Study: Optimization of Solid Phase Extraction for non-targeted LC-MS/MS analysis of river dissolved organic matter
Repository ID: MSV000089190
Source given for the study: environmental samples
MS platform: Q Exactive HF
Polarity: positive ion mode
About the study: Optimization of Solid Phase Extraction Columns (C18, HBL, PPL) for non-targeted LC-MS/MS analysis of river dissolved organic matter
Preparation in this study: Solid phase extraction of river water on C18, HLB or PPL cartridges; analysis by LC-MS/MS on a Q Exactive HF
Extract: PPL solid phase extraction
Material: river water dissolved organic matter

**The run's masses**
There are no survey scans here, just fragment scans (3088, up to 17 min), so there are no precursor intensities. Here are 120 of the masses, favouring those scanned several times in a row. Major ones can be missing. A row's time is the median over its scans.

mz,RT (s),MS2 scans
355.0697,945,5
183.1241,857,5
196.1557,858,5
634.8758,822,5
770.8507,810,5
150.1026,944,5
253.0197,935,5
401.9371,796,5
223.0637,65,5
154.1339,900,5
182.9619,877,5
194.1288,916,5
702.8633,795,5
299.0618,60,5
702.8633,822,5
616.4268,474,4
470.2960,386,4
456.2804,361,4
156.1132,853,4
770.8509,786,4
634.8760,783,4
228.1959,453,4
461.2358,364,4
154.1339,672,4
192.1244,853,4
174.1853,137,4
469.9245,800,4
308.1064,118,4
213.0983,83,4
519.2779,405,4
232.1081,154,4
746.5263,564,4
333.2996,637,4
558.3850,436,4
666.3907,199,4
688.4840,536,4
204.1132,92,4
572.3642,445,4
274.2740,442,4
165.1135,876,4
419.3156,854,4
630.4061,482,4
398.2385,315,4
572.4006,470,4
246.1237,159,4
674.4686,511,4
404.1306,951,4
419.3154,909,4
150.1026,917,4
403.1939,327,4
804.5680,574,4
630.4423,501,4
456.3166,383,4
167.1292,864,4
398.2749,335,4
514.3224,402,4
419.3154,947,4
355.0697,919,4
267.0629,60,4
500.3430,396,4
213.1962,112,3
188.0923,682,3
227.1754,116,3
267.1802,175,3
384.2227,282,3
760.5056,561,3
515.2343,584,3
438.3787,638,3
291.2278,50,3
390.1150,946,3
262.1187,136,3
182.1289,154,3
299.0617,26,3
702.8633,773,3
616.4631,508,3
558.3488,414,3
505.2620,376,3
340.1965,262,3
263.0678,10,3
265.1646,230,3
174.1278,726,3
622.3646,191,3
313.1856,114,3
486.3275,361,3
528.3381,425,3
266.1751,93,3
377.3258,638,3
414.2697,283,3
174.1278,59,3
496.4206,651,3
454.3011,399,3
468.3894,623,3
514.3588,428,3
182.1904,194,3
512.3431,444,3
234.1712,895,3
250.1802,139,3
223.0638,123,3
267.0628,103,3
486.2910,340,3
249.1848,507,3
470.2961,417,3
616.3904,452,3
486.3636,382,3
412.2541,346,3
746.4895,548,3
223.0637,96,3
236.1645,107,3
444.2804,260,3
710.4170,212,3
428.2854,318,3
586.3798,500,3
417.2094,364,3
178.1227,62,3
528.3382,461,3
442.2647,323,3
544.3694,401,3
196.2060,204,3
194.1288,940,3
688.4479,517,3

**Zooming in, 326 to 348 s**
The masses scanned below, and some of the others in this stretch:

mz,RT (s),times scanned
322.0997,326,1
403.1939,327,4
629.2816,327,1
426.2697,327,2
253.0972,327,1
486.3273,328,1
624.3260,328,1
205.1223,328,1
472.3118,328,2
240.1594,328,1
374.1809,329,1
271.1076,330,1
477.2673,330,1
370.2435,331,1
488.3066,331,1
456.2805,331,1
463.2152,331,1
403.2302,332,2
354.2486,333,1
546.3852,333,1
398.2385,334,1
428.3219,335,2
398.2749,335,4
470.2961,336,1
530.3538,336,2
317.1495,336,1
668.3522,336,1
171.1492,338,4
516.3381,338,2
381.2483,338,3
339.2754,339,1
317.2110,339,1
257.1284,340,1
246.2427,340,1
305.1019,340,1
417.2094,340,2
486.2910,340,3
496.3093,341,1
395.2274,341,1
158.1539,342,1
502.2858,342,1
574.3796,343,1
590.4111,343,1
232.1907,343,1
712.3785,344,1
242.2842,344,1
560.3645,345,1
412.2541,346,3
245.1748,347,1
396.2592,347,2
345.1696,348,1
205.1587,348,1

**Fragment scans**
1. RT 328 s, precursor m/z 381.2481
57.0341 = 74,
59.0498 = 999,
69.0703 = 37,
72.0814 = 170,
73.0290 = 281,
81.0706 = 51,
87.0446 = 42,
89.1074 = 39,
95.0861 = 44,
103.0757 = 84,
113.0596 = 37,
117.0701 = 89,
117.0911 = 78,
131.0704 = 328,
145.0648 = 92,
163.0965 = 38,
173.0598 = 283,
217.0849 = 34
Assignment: The ion is C18H37O8+.
Peak assignments: 57.0341 C3H5O+; 59.0498 C3H7O+; 73.0290 C3H5O2+; 81.0706 C6H9+; 87.0446 C4H7O2+; 95.0861 C7H11+; 103.0757 C5H11O2+; 117.0701 C9H9+; 117.0911 C6H13O2+; 131.0704 C6H11O3+; 145.0648 C10H9O+; 173.0598 C11H9O2+

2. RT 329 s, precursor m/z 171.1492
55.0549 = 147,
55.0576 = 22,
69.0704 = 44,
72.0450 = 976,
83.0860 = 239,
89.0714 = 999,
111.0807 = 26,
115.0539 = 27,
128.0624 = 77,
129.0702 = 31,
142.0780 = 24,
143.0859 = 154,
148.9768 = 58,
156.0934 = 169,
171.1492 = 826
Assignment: Tentatively 3-Cyclohexyl-1,1-dimethylurea, CN(C)C(=O)NC1CCCCC1 (C9H18N2O, [M+H]+).
Structure candidates for C9H18N2O [M+H]+, most likely first: 3-Cyclohexyl-1,1-dimethylurea, CN(C)C(=O)NC1CCCCC1 0.54; not listed 0.46
Peak assignments: 55.0549 C4H7+; 69.0704 C5H9+; 72.0450 C3H6NO+; 83.0860 C6H11+; 89.0714 C3H9N2O+; 171.1492 C9H19N2O+ precursor

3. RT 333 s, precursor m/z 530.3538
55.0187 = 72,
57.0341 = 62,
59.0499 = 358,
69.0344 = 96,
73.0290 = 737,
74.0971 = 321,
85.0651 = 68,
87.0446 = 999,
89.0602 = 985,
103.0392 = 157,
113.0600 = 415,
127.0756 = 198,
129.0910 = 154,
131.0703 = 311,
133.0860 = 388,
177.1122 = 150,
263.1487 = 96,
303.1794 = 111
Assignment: The ion is C24H52NO11+.
Peak assignments: 55.0187 C3H3O+; 57.0341 C3H5O+; 59.0499 C3H7O+; 69.0344 C4H5O+; 73.0290 C3H5O2+; 85.0651 C5H9O+; 87.0446 C4H7O2+; 89.0602 C4H9O2+; 103.0392 C4H7O3+; 113.0600 C6H9O2+; 127.0756 C7H11O2+; 129.0910 C7H13O2+; 131.0703 C6H11O3+; 133.0860 C6H13O3+; 177.1122 C8H17O4+; 263.1487 C12H23O6+

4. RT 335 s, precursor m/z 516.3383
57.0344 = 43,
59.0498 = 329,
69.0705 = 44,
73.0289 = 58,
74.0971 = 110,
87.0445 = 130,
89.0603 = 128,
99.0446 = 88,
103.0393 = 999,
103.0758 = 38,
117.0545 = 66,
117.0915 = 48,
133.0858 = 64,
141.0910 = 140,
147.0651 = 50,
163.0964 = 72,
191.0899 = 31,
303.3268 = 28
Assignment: C23H50NO11+; most likely C23H46O11 as [M+NH4]+. No structure assigned.
Structure candidates for C23H46O11 [M+NH4]+, most likely first: COCCOCCOCCOCCOCCOCCOCCOCCOCC(=O)OC(C)(C)C 0.48; CCC(C)COCCOCCOCCOCCOCCOCCOCCOCCOCC(=O)O 0.03; CCCCCOCCOCCOCCOCCOCCOCCOCCOCCOCC(=O)O 0.03; not listed 0.46
Peak assignments: 57.0344 C3H5O+; 59.0498 C3H7O+; 69.0705 C5H9+; 73.0289 C3H5O2+; 87.0445 C4H7O2+; 89.0603 C4H9O2+; 99.0446 C5H7O2+; 103.0393 C4H7O3+; 117.0545 C5H9O3+; 117.0915 C6H13O2+; 133.0858 C6H13O3+; 141.0910 C8H13O2+; 147.0651 C6H11O4+; 163.0964 C7H15O4+

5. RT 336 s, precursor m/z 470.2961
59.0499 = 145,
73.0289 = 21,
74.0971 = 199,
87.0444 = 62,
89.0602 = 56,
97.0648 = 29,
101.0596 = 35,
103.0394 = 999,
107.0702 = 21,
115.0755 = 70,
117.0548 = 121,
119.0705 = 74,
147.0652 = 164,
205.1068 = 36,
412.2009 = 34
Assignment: C21H44NO10+; most likely C21H40O10 as [M+NH4]+. No structure assigned.
Structure candidates for C21H40O10 [M+NH4]+, most likely first: CC(C)OC(=O)COCCOCCOCCOCCOCCOCC(=O)OC(C)(C)C (in silico) 0.13; not listed 0.87
Peak assignments: 59.0499 C3H7O+; 87.0444 C4H7O2+; 89.0602 C4H9O2+; 103.0394 C4H7O3+; 115.0755 C6H11O2+; 117.0548 C5H9O3+; 119.0705 C5H11O3+; 147.0652 C6H11O4+

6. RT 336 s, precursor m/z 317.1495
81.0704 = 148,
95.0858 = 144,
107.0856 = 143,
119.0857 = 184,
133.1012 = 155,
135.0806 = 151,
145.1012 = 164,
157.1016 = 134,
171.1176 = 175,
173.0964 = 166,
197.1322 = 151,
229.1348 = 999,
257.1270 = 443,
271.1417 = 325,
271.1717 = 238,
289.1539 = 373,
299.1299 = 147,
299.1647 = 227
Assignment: The ion is C17H21N2O4+.
Peak assignments: 81.0704 C6H9+; 95.0858 C7H11+; 107.0856 C8H11+; 119.0857 C9H11+; 133.1012 C10H13+; 135.0806 C9H11O+; 145.1012 C11H13+; 157.1016 C12H13+; 171.1176 C13H15+; 173.0964 C12H13O+; 197.1322 C15H17+; 229.1348 C14H17N2O+

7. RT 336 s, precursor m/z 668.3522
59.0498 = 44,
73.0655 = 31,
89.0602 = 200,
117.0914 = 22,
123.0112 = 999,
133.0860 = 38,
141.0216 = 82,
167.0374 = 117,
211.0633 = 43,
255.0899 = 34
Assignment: C27H58NO15S+; most likely C27H54O15S as [M+NH4]+. No structure assigned.
Structure candidates for C27H54O15S [M+NH4]+, most likely first: CC(C)(C)OC(=O)COCCOCCOCCOCCOCCOCCOCCOCCOCCOCCOS(C)(=O)=O (in silico) 0.16; COS(=O)(=O)CCOCCOCCOCCOCCOCCOCCOCCOCCOCCOCC(=O)OC(C)(C)C (in silico) 0.03; not listed 0.81
Peak assignments: 59.0498 C3H7O+; 89.0602 C4H9O2+; 123.0112 C3H7O3S+; 141.0216 C3H9O4S+; 167.0374 C5H11O4S+; 211.0633 C7H15O5S+

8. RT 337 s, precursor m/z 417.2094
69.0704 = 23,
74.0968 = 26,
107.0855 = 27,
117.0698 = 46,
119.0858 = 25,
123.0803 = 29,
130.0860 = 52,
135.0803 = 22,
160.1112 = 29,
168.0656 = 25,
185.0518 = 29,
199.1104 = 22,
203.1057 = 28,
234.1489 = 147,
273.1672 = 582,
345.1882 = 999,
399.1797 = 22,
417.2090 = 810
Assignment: C18H34NaO9+; most likely C18H34O9 as [M+Na]+. No structure assigned. A better scan would help confirm this.
Structure candidates for C18H34O9 [M+Na]+, most likely first: C=CCOCCOCCOCCOCCOCCOCCOCCC(=O)O 0.17; not listed 0.83
Peak assignments: 117.0698 C9H9+; 273.1672 C12H26NaO5+; 345.1882 C15H30NaO7+; 417.2090 C18H34NaO9+ precursor

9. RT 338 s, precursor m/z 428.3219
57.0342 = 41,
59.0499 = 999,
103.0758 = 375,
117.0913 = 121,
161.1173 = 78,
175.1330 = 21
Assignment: C20H46NO8+; most likely C20H42O8 as [M+NH4]+. No structure assigned. Class: Organooxygen compounds.
Structure candidates for C20H42O8 [M+NH4]+, most likely first: CC(O)COC(C)COC(C)COC(C)COC(C)COC(C)COCCO (in silico) 0.13; CC(CO)OCC(C)OCC(C)OCC(C)OCC(C)OCC(C)OCCO (in silico) 0.04; not listed 0.83
Peak assignments: 57.0342 C3H5O+; 59.0499 C3H7O+; 103.0758 C5H11O2+; 117.0913 C6H13O2+; 161.1173 C8H17O3+

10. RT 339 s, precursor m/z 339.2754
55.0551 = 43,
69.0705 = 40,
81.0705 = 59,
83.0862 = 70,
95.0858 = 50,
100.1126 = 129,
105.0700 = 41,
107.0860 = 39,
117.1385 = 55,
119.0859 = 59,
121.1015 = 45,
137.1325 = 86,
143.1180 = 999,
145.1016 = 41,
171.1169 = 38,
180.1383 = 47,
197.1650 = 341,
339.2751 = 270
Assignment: C18H35N4O2+; most likely C18H34N4O2 as [M+H]+. No structure assigned. A better scan would help confirm this.
Structure candidates for C18H34N4O2 [M+H]+, most likely first: CC1(C)CC(N=C=O)CC(C)(CNC(=O)NCCCCCCN)C1 (in silico) 0.15; not listed 0.85
Peak assignments: 55.0551 C4H7+; 69.0705 C5H9+; 81.0705 C6H9+; 83.0862 C6H11+; 95.0858 C7H11+; 100.1126 C6H14N+; 105.0700 C8H9+; 117.1385 C6H17N2+; 119.0859 C9H11+; 121.1015 C9H13+; 137.1325 C10H17+; 143.1180 C7H15N2O+; 145.1016 C11H13+; 180.1383 C11H18NO+; 197.1650 C11H21N2O+; 339.2751 C18H35N4O2+ precursor

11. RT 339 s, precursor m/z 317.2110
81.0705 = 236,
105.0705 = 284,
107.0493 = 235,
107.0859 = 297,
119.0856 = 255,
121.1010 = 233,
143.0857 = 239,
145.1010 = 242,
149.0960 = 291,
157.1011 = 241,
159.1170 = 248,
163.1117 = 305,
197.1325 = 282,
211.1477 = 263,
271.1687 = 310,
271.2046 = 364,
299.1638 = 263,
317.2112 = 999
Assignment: The ion is C20H29O3+.
Structure candidates, most likely first: C=CC1(C)CC2CCC3C(C)(C(=O)O)CCCC3(C)C2=CC1=O as [M+H]+ 0.05; C=C1C(=O)C23CCC4C(C)(C(=O)O)CCCC4(C)C2CCC1C3 as [M+H]+ 0.05; CC(C)C1(O)C=C2C(=O)CC3C(C)(C(=O)O)CCCC3(C)C2CC1 as [M+H-H2O]+ 0.04; C=C1C(=O)C23CCC1CC2C1(C)CCCC(C)(C(=O)O)C1CC3 as [M+H]+ 0.03; not listed 0.83
Peak assignments: 81.0705 C6H9+; 105.0705 C8H9+; 107.0493 C7H7O+; 107.0859 C8H11+; 119.0856 C9H11+; 121.1010 C9H13+; 143.0857 C11H11+; 145.1010 C11H13+; 149.0960 C10H13O+; 157.1011 C12H13+; 159.1170 C12H15+; 163.1117 C11H15O+; 197.1325 C15H17+; 211.1477 C16H19+; 271.1687 C18H23O2+; 317.2112 C20H29O3+ precursor

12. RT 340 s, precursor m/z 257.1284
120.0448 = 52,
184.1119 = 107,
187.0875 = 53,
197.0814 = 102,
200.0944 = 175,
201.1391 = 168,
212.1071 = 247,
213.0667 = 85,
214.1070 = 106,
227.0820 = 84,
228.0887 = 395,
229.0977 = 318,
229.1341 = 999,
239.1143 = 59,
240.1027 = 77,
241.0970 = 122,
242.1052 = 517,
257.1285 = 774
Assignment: The ion is C15H17N2O2+.
Peak assignments: 120.0448 C7H6NO+; 184.1119 C13H14N+; 187.0875 C11H11N2O+; 200.0944 C12H12N2O+•; 201.1391 C13H17N2+; 212.1071 C14H14NO+; 213.0667 C12H9N2O2+; 227.0820 C13H11N2O2+; 228.0887 C13H12N2O2+•; 229.0977 C13H13N2O2+; 229.1341 C14H17N2O+; 240.1027 C15H14NO2+; 241.0970 C14H13N2O2+; 242.1052 C14H14N2O2+•; 257.1285 C15H17N2O2+ precursor

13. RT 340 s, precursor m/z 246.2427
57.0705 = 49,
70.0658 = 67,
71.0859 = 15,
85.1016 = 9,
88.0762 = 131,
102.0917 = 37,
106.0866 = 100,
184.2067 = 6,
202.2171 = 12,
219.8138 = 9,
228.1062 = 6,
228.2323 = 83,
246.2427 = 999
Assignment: The ion is C14H32NO2+.
Peak assignments: 57.0705 C4H9+; 71.0859 C5H11+; 85.1016 C6H13+; 184.2067 C12H26N+; 202.2171 C12H28NO+; 228.2323 C14H30NO+; 246.2427 C14H32NO2+ precursor

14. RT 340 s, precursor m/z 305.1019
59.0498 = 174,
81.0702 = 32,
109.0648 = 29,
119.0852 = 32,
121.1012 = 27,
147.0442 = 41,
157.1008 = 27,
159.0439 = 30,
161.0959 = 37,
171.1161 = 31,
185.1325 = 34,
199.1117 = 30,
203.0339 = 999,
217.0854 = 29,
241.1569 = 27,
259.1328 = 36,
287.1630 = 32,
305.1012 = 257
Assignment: Tentatively Oxypeucedanin, CC(C)(O)C(O)COc1c2ccoc2cc2oc(=O)ccc12 or a related isomer (C16H16O6, [M+H]+).
Structure candidates for C16H16O6 [M+H]+, most likely first: Oxypeucedanin, CC(C)(O)C(O)COc1c2ccoc2cc2oc(=O)ccc12 0.18; not listed 0.82
Peak assignments: 59.0498 C3H7O+; 147.0442 C9H7O2+; 203.0339 C11H7O4+; 305.1012 C16H17O6+ precursor

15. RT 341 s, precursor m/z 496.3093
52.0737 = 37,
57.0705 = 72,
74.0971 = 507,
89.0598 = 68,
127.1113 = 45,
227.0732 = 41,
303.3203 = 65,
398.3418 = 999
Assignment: The ion is C21H47NNaO10+. This ion alone may not settle the call. Much of the strong signal is not assigned to this ion.

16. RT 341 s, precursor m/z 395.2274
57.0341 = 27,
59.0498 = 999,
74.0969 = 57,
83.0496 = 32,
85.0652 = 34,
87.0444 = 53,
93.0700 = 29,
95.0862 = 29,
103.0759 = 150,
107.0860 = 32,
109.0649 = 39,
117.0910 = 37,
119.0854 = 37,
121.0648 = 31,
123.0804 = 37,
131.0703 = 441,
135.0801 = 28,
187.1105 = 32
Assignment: Appears at about the same time as scan 8, and together they fit one molecule, C18H34O9, as [M+Na]+ there and [M+H]+ here. The ion is then C18H35O9+.
Peak assignments: 59.0498 C3H7O+; 87.0444 C4H7O2+; 103.0759 C5H11O2+; 131.0703 C6H11O3+

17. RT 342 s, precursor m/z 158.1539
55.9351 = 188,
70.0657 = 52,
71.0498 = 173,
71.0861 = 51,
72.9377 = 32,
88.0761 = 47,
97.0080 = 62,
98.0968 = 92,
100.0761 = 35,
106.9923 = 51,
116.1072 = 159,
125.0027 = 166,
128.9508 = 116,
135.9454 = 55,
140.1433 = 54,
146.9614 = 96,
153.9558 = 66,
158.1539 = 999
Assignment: Tentative composition C9H20NO+. The call may need more than this one scan.

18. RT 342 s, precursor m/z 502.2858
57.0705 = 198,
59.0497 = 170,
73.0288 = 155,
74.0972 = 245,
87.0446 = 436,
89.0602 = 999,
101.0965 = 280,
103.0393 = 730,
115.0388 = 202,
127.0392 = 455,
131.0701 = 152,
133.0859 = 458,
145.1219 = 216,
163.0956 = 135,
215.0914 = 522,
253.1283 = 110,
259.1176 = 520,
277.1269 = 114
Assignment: Tentative composition C21H44NO12+.
Peak assignments: 57.0705 C4H9+; 59.0497 C3H7O+; 73.0288 C3H5O2+; 87.0446 C4H7O2+; 89.0602 C4H9O2+; 101.0965 C6H13O+; 103.0393 C4H7O3+; 115.0388 C5H7O3+; 127.0392 C6H7O3+; 131.0701 C6H11O3+; 133.0859 C6H13O3+; 145.1219 C8H17O2+; 215.0914 C10H15O5+; 253.1283 C10H21O7+; 259.1176 C12H19O6+

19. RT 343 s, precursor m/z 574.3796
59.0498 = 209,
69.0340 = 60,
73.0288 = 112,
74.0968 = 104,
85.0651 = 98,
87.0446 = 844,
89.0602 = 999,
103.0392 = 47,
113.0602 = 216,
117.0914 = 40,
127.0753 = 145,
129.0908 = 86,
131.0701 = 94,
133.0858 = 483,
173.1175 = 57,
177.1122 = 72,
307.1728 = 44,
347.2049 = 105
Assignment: C26H56NO12+; most likely C26H52O12 as [M+NH4]+. No structure assigned.
Peak assignments: 59.0498 C3H7O+; 69.0340 C4H5O+; 73.0288 C3H5O2+; 85.0651 C5H9O+; 87.0446 C4H7O2+; 89.0602 C4H9O2+; 103.0392 C4H7O3+; 113.0602 C6H9O2+; 117.0914 C6H13O2+; 127.0753 C7H11O2+; 129.0908 C7H13O2+; 131.0701 C6H11O3+; 133.0858 C6H13O3+; 173.1175 C9H17O3+; 177.1122 C8H17O4+

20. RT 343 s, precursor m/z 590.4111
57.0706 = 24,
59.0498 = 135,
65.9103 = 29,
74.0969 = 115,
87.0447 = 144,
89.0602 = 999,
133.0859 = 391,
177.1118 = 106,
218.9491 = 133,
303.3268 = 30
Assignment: C27H60NO12+; most likely C27H56O12 as [M+NH4]+. No structure assigned. Class: Organooxygen compounds.
Structure candidates for C27H56O12 [M+NH4]+, most likely first: CC(CO)OCC(C)OCC(C)OCC(C)OCC(C)OCCOCCOCCOCCOCCOCCO (in silico) 0.13; CCC(C)COCCOCCOCCOCCOCCOCCOCCOCCOCCOCCOCCO 0.07; CCCCCOCCOCCOCCOCCOCCOCCOCCOCCOCCOCCOCCO 0.03; not listed 0.77
Peak assignments: 59.0498 C3H7O+; 87.0447 C4H7O2+; 89.0602 C4H9O2+; 133.0859 C6H13O3+; 177.1118 C8H17O4+

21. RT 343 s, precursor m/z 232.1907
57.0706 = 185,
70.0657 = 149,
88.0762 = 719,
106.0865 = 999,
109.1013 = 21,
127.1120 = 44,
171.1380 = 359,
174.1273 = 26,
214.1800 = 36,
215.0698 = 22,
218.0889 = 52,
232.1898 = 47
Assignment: Likely N,N-bis(2-hydroxyethyl)octanamide, CCCCCCCC(=O)N(CCO)CCO (C12H25NO3, [M+H]+). Class: Fatty Acyls.
Structure candidates for C12H25NO3 [M+H]+, most likely first: N,N-bis(2-hydroxyethyl)octanamide, CCCCCCCC(=O)N(CCO)CCO 0.77; not listed 0.23
Peak assignments: 57.0706 C4H9+; 70.0657 C4H8N+; 88.0762 C4H10NO+; 106.0865 C4H12NO2+; 127.1120 C8H15O+; 171.1380 C10H19O2+; 232.1898 C12H26NO3+ precursor

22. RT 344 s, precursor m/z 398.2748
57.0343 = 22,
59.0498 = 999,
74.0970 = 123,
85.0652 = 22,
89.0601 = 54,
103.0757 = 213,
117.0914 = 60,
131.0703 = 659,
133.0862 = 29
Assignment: C18H40NO8+; most likely C18H36O8 as [M+NH4]+. No structure assigned. Class: Organooxygen compounds.
Structure candidates for C18H36O8 [M+NH4]+, most likely first: CC(O)COC(C)COC(C)COC(C)COC(C)COC(C)C(=O)O (in silico) 0.20; CC(O)COC(C)COC(C)COC(C)C(=O)OC(C)COC(C)CO 0.03; not listed 0.77
Peak assignments: 59.0498 C3H7O+; 89.0601 C4H9O2+; 103.0757 C5H11O2+; 117.0914 C6H13O2+; 131.0703 C6H11O3+

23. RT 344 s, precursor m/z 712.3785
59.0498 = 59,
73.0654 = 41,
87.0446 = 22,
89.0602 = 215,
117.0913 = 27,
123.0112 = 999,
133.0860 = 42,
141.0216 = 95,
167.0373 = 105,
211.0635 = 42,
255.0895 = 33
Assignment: Best formula C40H47F2N7O3 as [M+H]+; not identified further.
Peak assignments: 59.0498 C3H7O+; 73.0654 C4H9O+

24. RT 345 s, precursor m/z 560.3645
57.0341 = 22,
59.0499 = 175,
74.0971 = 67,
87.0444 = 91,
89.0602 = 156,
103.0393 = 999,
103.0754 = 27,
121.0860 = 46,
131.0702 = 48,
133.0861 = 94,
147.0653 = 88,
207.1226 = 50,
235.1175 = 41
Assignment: C25H54NO12+; most likely C25H50O12 as [M+NH4]+. No structure assigned. Class: Carboxylic acids and derivatives.
Structure candidates for C25H50O12 [M+NH4]+, most likely first: COCCOCCOCCOCCOCCOCCOCCOCCOCCOCC(=O)OC(C)(C)C 0.50; not listed 0.50
Peak assignments: 59.0499 C3H7O+; 87.0444 C4H7O2+; 89.0602 C4H9O2+; 103.0393 C4H7O3+; 121.0860 C5H13O3+; 131.0702 C6H11O3+; 133.0861 C6H13O3+; 147.0653 C6H11O4+; 207.1226 C9H19O5+; 235.1175 C10H19O6+

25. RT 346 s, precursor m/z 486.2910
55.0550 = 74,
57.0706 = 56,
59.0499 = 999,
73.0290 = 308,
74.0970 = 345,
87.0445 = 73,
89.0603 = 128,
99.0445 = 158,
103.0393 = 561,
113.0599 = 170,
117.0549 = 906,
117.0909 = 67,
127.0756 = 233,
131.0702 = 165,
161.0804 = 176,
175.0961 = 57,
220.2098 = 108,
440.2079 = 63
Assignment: The ion is C21H44NO11+. Class: Carboxylic acids and derivatives.
Peak assignments: 55.0550 C4H7+; 57.0706 C4H9+; 59.0499 C3H7O+; 73.0290 C3H5O2+; 87.0445 C4H7O2+; 89.0603 C4H9O2+; 99.0445 C5H7O2+; 103.0393 C4H7O3+; 113.0599 C6H9O2+; 117.0549 C5H9O3+; 117.0909 C6H13O2+; 127.0756 C7H11O2+; 131.0702 C6H11O3+; 161.0804 C7H13O4+; 175.0961 C8H15O4+

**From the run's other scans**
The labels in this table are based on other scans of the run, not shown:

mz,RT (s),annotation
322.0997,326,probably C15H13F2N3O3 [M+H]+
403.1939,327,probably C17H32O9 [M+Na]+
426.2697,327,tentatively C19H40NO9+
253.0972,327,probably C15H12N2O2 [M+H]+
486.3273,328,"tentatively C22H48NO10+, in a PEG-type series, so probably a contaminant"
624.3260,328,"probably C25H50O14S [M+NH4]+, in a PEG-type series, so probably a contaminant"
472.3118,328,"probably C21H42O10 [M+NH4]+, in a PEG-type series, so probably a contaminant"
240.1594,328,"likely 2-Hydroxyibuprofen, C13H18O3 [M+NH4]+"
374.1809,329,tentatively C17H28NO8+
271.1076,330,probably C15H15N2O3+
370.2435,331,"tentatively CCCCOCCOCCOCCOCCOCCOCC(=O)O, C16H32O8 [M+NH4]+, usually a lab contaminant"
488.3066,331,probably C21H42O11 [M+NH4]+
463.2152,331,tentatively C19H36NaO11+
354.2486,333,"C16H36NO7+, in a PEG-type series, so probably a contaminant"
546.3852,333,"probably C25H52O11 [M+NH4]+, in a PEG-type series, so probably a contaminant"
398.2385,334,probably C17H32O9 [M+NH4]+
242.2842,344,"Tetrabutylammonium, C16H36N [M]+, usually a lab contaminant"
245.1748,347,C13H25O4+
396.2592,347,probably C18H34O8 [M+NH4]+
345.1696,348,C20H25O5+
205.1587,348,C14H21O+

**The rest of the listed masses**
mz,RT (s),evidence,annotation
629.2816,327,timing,"probably [M+Na]+ of the molecule that gives 624.3260 (C25H50O14S), in a PEG-type series, so probably a contaminant"
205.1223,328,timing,probably [M+H-H2O]+ of the molecule that gives 240.1594 (likely 2-Hydroxyibuprofen)
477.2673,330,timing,"probably [M+Na]+ of the molecule that gives 472.3118 (C21H42O10), in a PEG-type series, so probably a contaminant"
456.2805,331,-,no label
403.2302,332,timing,"probably [M+Na]+ of the molecule that gives 398.2749 (C18H36O8), in a PEG-type series, so probably a contaminant"
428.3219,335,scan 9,"probably C20H42O8 [M+NH4]+, in a PEG-type series, so probably a contaminant"
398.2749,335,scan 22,"probably C18H36O8 [M+NH4]+, in a PEG-type series, so probably a contaminant"
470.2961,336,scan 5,probably C21H40O10 [M+NH4]+
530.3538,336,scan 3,"C24H52NO11+, in a PEG-type series, so probably a contaminant"
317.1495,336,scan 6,C17H21N2O4+
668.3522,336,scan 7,"probably C27H54O15S [M+NH4]+, in a PEG-type series, so probably a contaminant"
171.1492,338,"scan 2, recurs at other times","tentatively 3-Cyclohexyl-1,1-dimethylurea, C9H18N2O [M+H]+ (perhaps background, or a peak's tail)"
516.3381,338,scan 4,"probably C23H46O11 [M+NH4]+, in a PEG-type series, so probably a contaminant"
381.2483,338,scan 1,C18H37O8+
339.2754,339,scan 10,probably C18H34N4O2 [M+H]+
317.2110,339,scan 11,C20H29O3+
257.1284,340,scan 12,C15H17N2O2+
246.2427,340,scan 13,C14H32NO2+
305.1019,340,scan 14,"tentatively Oxypeucedanin or an isomer, C16H16O6 [M+H]+"
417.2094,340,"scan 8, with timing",probably [M+Na]+ of the molecule that gives 395.2274 (C18H34O9)
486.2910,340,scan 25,C21H44NO11+
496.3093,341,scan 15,probably C21H47NNaO10+ (the spectrum may be mixed)
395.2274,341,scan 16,probably C18H34O9 [M+H]+
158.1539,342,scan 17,tentatively C9H20NO+
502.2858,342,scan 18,tentatively C21H44NO12+
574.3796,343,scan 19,"probably C26H52O12 [M+NH4]+, in a PEG-type series, so probably a contaminant"
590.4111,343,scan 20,"probably C27H56O12 [M+NH4]+, in a PEG-type series, so probably a contaminant"
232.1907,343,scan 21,"likely N,N-bis(2-hydroxyethyl)octanamide, C12H25NO3 [M+H]+, usually a lab contaminant"
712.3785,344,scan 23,probably C40H47F2N7O3 [M+H]+
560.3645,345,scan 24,"probably C25H50O12 [M+NH4]+, in a PEG-type series, so probably a contaminant"
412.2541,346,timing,probably [M+NH4]+ of the molecule that gives 395.2274 (C18H34O9)

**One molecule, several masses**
- At 328 s, 2 masses probably come from one molecule, C25H50O14S, in a PEG-type series, so probably a contaminant: 624.3260 [M+NH4]+ and 629.2816 [M+Na]+.
- At 328 s, 2 masses probably come from one molecule, C21H42O10, in a PEG-type series, so probably a contaminant: 472.3118 [M+NH4]+ and 477.2673 [M+Na]+.
- At 328 s, 2 masses probably come from one molecule, likely 2-Hydroxyibuprofen (C13H18O3): 240.1594 [M+NH4]+ and 205.1223 [M+H-H2O]+.
- At 335 s, 2 masses probably come from one molecule, C18H36O8, in a PEG-type series, so probably a contaminant: 398.2749 [M+NH4]+ and 403.2302 [M+Na]+.
- At 341 s, 3 masses probably come from one molecule, C18H34O9: 395.2274 [M+H]+, 417.2094 [M+Na]+ and 412.2541 [M+NH4]+.